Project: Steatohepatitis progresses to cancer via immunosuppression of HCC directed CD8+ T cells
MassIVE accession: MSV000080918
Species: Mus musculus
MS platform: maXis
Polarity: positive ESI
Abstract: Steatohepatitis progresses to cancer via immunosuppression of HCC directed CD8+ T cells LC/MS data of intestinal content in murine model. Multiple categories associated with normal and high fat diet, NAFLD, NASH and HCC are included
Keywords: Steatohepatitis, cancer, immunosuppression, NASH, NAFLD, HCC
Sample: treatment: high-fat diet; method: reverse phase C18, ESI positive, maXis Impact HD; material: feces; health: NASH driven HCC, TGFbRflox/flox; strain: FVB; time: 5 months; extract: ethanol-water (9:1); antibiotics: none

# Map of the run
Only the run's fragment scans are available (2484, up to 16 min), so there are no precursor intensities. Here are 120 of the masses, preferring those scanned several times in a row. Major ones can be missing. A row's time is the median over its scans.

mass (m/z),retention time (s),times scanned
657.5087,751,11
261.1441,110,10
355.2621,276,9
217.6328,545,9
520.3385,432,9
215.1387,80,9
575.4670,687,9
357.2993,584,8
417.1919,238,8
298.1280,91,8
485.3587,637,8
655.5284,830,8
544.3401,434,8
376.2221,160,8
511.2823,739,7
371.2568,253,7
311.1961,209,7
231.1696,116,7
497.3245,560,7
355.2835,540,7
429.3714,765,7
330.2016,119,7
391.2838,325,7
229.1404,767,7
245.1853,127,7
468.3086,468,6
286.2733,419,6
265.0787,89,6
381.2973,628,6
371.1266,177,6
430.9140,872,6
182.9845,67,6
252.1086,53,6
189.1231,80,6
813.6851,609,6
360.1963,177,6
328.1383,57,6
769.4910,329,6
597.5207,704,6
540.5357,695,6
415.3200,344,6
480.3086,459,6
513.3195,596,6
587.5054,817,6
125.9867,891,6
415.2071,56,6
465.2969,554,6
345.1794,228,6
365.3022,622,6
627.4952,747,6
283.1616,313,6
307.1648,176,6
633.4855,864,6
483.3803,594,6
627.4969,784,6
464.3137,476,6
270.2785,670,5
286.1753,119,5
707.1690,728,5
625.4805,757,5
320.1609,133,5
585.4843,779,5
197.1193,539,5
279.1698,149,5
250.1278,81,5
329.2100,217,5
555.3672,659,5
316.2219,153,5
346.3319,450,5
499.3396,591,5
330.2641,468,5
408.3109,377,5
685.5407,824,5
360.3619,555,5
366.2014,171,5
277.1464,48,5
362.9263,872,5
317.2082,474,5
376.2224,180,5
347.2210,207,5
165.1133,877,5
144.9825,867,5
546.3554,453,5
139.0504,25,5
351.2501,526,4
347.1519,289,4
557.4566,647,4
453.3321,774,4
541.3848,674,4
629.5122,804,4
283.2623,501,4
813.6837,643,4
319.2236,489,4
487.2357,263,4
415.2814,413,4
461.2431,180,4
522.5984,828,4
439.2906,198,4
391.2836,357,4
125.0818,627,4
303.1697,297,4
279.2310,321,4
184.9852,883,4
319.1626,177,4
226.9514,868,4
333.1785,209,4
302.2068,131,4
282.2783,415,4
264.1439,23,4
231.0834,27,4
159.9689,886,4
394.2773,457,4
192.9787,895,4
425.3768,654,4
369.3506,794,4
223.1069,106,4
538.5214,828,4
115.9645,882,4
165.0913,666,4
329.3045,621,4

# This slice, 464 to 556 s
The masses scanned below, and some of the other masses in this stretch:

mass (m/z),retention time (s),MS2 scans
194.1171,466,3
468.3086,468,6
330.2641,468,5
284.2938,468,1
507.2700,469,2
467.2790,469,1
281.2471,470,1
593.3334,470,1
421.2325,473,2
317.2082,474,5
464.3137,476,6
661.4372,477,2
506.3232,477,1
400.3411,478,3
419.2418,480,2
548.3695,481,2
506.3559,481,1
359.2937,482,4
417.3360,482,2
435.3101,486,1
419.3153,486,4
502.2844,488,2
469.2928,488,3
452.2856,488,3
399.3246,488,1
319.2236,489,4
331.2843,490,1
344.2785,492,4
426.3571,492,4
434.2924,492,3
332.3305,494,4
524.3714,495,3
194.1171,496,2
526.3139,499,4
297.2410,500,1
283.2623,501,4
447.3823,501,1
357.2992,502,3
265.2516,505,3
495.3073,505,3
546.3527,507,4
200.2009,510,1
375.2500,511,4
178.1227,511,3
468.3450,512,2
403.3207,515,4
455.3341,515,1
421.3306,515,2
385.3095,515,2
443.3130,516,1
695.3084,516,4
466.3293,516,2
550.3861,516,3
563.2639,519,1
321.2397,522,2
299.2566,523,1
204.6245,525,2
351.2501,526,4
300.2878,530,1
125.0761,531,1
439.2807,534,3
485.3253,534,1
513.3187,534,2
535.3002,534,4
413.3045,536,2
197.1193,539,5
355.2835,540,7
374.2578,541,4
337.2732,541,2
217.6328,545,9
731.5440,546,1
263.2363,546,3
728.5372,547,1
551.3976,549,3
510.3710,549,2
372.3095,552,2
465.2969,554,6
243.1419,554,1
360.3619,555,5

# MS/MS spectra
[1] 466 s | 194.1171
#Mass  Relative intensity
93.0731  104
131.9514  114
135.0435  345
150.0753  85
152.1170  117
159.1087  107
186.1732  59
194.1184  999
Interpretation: Tentative composition C11H16NO2+.

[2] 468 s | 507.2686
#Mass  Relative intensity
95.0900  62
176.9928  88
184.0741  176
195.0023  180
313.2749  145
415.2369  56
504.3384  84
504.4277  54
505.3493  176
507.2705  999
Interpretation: No confident formula. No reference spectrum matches.

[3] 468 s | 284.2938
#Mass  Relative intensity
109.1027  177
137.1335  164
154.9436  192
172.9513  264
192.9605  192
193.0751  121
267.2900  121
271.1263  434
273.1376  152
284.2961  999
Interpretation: Tentative composition C18H38NO+. Much of the strong signal is not assigned to this ion.

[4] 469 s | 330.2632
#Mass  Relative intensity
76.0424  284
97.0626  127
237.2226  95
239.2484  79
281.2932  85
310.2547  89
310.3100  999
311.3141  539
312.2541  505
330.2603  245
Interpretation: Tentative composition C18H36NO4+. This scan alone may not settle the call. Much of the strong signal is not assigned to this ion.

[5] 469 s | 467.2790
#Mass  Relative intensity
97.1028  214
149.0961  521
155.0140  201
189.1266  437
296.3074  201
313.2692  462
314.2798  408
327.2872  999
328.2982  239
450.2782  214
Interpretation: Low-mass fragments fit 149.0961 C10H13O+. No confident formula. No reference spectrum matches.

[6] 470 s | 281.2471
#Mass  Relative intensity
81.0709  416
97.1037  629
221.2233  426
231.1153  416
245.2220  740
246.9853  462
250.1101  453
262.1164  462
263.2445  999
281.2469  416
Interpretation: Tentative composition C18H33O2+. Much of the strong signal is not assigned to this ion.

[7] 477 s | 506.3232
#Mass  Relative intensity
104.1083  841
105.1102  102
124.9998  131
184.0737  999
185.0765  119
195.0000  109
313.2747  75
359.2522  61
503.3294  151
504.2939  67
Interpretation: [M+H]+ of LPC 17:2, C25H48NO7P (rule-based lipid annotation).
Annotated peaks: 313.2747: C19H37O3+; 184.0737: C5H15NO4P+; 124.9998: C2H6O4P+

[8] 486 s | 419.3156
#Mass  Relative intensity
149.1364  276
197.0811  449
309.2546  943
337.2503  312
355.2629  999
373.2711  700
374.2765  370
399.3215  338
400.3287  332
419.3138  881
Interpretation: Tentative composition C26H43O4+. This scan alone may not settle the call.

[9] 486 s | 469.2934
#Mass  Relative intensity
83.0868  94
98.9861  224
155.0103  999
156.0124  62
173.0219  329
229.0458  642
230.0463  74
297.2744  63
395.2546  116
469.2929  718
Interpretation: A weak lead: LPG O-16:1, C22H45O8P, [M+H]+. This scan alone may not settle the call.
Annotated peaks: 469.2929: precursor; 395.2546: C19H40O6P+ loss of C3H6O2; 173.0219: C3H10O6P+; 155.0103: C3H8O5P+

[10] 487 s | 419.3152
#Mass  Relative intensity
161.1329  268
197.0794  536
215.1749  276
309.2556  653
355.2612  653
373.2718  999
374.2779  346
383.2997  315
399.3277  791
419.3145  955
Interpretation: Ion formula C26H43O4+; adduct and structure open. This scan alone may not settle the call.

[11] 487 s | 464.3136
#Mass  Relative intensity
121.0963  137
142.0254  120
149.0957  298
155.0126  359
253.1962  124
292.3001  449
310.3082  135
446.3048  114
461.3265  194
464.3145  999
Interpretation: Tentative composition C23H47NO6P+. This scan alone may not settle the call.

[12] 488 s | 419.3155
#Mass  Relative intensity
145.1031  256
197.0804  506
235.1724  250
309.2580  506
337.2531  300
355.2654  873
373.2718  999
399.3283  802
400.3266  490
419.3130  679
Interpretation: No confident formula. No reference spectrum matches.

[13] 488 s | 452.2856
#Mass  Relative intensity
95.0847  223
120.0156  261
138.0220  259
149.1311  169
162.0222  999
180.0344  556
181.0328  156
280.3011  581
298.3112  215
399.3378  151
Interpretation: No confident formula. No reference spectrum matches.

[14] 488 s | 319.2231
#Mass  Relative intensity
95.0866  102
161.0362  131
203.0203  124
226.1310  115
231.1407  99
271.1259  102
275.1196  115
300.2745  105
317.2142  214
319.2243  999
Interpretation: Ion formula C18H32NaO3+; adduct and structure open. Another ion of the same compound would help confirm this.

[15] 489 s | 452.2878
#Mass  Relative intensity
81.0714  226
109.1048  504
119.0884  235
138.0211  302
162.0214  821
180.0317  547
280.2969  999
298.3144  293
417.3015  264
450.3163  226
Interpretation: No confident formula. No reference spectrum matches.

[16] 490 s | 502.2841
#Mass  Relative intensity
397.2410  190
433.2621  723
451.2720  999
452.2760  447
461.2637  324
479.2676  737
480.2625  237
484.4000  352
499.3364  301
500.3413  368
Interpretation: No confident formula. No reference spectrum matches.

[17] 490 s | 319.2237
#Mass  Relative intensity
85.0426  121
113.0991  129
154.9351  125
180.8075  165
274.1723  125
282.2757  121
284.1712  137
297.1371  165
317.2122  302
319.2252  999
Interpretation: Ion formula C18H32NaO3+; adduct and structure open. Another ion of the same compound would help confirm this.

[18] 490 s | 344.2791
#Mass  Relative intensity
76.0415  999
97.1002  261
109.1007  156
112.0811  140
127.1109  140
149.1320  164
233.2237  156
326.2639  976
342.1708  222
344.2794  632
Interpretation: Ion formula C19H38NO4+; adduct and structure open. Much of the strong signal is not assigned to this ion.

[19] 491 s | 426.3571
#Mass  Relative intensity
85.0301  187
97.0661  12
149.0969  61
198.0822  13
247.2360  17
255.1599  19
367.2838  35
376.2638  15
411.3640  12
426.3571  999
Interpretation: Ion formula C25H48NO4+; adduct and structure open.

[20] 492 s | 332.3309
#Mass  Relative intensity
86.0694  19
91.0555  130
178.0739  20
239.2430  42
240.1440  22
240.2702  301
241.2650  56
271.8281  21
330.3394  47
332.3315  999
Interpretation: Tentative composition C23H42N+.

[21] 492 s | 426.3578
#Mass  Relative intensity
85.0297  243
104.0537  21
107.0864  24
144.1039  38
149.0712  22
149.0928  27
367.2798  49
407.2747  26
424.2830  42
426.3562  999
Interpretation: Ion formula C25H48NO4+; adduct and structure open.

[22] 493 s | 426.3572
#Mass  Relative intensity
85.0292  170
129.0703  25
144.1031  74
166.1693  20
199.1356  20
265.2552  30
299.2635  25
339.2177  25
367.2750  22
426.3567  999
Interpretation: Ion formula C25H48NO4+; adduct and structure open.

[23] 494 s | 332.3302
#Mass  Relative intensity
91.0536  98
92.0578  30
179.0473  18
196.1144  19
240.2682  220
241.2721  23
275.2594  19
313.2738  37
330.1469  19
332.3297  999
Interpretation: Tentatively Benzyl-dimethyl-tetradecylammonium, CCCCCCCCCCCCCC[N+](C)(C)Cc1ccccc1 or a related isomer (C23H42N, [M]+). Likely class: Benzene and substituted derivatives.
Annotated peaks: 332.3297: precursor; 240.2682: C16H34N+ loss of C7H8; 91.0536: C7H7+

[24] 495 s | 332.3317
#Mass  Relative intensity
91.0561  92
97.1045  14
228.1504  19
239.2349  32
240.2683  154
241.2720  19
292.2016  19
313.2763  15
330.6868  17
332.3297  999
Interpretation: Tentatively Benzyl-dimethyl-tetradecylammonium, CCCCCCCCCCCCCC[N+](C)(C)Cc1ccccc1 or a related isomer (C23H42N, [M]+).

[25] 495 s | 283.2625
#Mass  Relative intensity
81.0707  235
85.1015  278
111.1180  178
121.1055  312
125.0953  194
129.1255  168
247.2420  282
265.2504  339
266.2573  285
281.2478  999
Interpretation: Ion formula C18H35O2+; adduct and structure open.

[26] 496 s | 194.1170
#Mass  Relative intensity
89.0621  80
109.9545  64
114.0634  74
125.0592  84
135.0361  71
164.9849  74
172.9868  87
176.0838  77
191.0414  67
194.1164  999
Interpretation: Ion formula C11H16NO2+; adduct and structure open.

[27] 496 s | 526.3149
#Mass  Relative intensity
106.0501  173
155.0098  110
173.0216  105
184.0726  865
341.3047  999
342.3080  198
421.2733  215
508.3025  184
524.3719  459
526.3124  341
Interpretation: A weak lead: LPS 18:0, C24H48NO9P, [M+H]+.
Annotated peaks: 526.3124: precursor; 508.3025: C24H47NO8P+ loss of H2O; 421.2733: C21H42O6P+; 341.3047: C21H41O3+; 184.0726: C5H15NO4P+; 173.0216: C3H10O6P+; 155.0098: C3H8O5P+; 106.0501: C3H8NO3+

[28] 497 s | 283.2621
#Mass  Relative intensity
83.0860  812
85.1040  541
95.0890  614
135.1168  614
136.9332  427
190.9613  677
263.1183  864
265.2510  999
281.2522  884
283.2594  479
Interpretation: Low-mass fragments fit 83.0860 C6H11+. No confident formula. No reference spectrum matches.

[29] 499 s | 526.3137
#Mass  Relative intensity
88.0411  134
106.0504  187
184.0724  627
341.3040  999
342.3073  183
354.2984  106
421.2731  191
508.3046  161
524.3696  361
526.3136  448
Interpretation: A weak lead: LPS 18:0, C24H48NO9P, [M+H]+.
Annotated peaks: 526.3136: precursor; 508.3046: C24H47NO8P+ loss of H2O; 421.2731: C21H42O6P+; 341.3040: C21H41O3+; 184.0724: C5H15NO4P+; 106.0504: C3H8NO3+

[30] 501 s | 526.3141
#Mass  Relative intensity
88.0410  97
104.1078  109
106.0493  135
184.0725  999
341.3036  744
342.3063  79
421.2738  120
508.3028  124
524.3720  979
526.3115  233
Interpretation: Likely the lipid LPS 18:0 (C24H48NO9P, [M+H]+).
Annotated peaks: 526.3115: precursor; 508.3028: C24H47NO8P+ loss of H2O; 341.3036: C21H41O3+; 184.0725: C5H15NO4P+; 106.0493: C3H8NO3+; 104.1078: C5H14NO+

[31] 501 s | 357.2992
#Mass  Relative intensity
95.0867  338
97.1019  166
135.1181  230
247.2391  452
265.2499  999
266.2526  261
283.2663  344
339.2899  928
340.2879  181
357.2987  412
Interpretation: Ion formula C21H41O4+; adduct and structure open.

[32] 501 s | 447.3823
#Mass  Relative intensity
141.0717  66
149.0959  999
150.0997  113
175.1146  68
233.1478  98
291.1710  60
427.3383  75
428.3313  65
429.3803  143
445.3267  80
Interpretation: Tentative composition C29H51O3+.
Annotated peaks: 149.0959: C10H13O+
Possible structures for C29H50O3 [M+H]+ (probability): Tocopherylquinone, CC1=C(C)C(=O)C(CCC(C)(O)CCCC(C)CCCC(C)CCCC(C)C)=C(C)C1=O 0.25; CCCCCCCCCCCCCCCCC(C)(O)CCC1=C(C)C(=O)C(C)=C(C)C1=O 0.04; something else 0.71

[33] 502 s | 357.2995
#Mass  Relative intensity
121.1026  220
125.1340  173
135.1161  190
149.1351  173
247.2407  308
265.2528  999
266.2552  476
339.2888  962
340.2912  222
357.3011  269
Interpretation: Ion formula C21H41O4+; adduct and structure open. This scan alone may not settle the call.

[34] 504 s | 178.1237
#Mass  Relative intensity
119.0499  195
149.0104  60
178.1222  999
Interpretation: Tentative composition C11H16NO+.
Annotated peaks: 178.1222: precursor; 119.0499: C8H7O+ loss of C3H9N

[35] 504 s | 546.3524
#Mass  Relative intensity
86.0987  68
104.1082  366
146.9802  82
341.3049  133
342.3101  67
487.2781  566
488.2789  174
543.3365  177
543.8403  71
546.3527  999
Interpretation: A weak lead: LPC 18:0, C26H54NO7P, [M+Na]+.

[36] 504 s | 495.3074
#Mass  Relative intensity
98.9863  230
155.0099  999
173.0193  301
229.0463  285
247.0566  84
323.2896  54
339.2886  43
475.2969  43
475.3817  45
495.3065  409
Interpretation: A weak lead: LPG O-18:2, C24H47O8P, [M+H]+. This scan alone may not settle the call.
Annotated peaks: 495.3065: precursor; 339.2886: C21H39O3+; 247.0566: C6H16O8P+; 229.0463: C6H14O7P+; 155.0099: C3H8O5P+

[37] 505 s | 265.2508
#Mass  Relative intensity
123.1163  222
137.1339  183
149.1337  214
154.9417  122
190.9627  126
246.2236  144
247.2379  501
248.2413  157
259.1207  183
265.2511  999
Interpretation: Ion formula C18H33O+; adduct and structure open. This scan alone may not settle the call.

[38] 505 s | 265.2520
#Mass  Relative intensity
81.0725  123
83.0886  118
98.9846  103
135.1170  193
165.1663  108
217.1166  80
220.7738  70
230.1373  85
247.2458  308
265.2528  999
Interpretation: Ion formula C18H33O+; adduct and structure open.

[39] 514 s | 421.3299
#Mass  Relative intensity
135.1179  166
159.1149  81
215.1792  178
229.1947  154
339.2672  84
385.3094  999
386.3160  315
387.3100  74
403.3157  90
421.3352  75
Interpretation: Ion formula C26H45O4+; adduct and structure open. Likely class: Steroids and steroid derivatives.
Annotated peaks: 421.3352: precursor; 385.3094: C26H41O2+ loss of 2 H2O; 339.2672: C24H35O+; 229.1947: C17H25+; 215.1792: C16H23+
Possible structures for C26H44O4 [M+H]+ (probability): Obeticholic acid, CCC1C(O)C2C3CCC(C(C)CCC(=O)O)C3(C)CCC2C2(C)CCC(O)CC12 0.26; CCOC(=O)CCC(C)C1CCC2C3CCC4CC(O)CCC4(C)C3CC(O)C12C 0.08; CCC1(O)CC2CC(O)CCC2(C)C2CCC3(C)C(C(C)CCC(=O)O)CCC3C21 0.08; Dihomohyodeoxycholic acid, CC(CCCCC(=O)O)C1CCC2C3CC(O)C4CC(O)CCC4(C)C3CCC12C 0.08; COC(=O)CCC(C)C1CCC2C3C(CCC12C)C1(C)CCC(O)CC1CC3(C)O 0.07; something else 0.43

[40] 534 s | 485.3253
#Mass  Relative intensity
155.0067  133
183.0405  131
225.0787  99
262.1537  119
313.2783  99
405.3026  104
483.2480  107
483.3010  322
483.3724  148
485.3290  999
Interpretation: Tentative composition C30H45O5+. This scan alone may not settle the call.

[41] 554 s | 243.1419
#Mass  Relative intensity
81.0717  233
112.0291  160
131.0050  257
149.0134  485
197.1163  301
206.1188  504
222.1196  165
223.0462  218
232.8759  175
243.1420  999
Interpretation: No confident formula. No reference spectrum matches.

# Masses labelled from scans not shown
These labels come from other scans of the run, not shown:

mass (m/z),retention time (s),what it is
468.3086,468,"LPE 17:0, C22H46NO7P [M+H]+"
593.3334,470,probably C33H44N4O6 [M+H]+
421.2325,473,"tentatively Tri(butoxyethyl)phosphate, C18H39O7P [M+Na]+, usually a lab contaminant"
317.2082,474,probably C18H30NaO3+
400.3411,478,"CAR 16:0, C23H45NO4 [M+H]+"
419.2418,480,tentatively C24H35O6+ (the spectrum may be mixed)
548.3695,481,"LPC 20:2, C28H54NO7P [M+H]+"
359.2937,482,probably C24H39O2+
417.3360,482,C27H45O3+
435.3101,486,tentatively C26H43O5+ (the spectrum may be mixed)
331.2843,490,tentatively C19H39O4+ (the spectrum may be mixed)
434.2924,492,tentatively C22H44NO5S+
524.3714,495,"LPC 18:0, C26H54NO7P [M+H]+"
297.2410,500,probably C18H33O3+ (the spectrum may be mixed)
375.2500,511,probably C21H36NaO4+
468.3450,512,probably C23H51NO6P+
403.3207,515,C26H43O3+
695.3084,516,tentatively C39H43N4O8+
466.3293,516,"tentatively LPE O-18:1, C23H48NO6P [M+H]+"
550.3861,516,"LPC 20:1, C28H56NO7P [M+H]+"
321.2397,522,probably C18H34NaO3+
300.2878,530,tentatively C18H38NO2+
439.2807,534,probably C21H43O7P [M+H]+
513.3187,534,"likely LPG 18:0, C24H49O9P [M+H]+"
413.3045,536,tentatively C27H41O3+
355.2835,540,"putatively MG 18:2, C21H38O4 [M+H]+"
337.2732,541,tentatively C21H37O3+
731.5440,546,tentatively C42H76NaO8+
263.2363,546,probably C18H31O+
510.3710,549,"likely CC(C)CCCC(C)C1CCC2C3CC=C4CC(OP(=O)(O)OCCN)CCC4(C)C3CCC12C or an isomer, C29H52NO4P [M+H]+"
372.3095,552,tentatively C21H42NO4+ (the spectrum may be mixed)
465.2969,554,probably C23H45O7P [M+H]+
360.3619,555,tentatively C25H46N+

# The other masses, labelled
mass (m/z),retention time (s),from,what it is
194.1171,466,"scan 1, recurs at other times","tentatively C11H16NO2+ (perhaps background, or a peak's tail)"
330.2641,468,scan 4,tentatively C18H36NO4+ (the spectrum may be mixed)
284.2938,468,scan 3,tentatively C18H38NO+ (the spectrum may be mixed)
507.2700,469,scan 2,unassigned
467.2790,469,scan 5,unassigned
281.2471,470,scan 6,tentatively C18H33O2+ (the spectrum may be mixed)
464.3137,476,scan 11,tentatively C23H47NO6P+
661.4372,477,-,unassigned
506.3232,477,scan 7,"LPC 17:2, C25H48NO7P [M+H]+"
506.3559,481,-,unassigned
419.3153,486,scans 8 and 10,tentatively C26H43O4+
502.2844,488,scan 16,unassigned
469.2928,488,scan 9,"tentatively LPG O-16:1, C22H45O8P [M+H]+"
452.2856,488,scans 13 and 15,unassigned
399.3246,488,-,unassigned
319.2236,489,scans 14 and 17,probably C18H32NaO3+
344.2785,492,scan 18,probably C19H38NO4+ (the spectrum may be mixed)
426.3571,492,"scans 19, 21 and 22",probably C25H48NO4+
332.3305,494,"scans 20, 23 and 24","tentatively Benzyl-dimethyl-tetradecylammonium or an isomer, C23H42N [M]+, usually a lab contaminant"
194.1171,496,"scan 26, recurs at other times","probably C11H16NO2+ (perhaps background, or a peak's tail)"
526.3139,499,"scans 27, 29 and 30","likely LPS 18:0, C24H48NO9P [M+H]+"
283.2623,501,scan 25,probably C18H35O2+
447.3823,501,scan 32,tentatively C29H51O3+
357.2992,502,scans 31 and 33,probably C21H41O4+
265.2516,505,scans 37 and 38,probably C18H33O+
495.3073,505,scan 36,"tentatively LPG O-18:2, C24H47O8P [M+H]+"
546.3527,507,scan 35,"tentatively LPC 18:0, C26H54NO7P [M+Na]+"
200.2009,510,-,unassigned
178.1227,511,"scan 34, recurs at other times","tentatively C11H16NO+ (perhaps background, or a peak's tail)"
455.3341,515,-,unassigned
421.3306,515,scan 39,C26H45O4+
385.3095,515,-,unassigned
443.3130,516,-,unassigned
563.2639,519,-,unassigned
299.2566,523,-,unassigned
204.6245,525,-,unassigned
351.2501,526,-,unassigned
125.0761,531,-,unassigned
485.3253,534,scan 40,tentatively C30H45O5+
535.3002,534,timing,probably [M+Na]+ of the molecule that gives 513.3187 (likely LPG 18:0)
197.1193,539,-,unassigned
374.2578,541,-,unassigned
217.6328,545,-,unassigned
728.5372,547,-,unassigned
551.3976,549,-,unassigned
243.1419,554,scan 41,unassigned

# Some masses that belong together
- At 534 s, 2 masses probably come from one molecule, likely LPG 18:0 (C24H49O9P): 513.3187 [M+H]+ and 535.3002 [M+Na]+.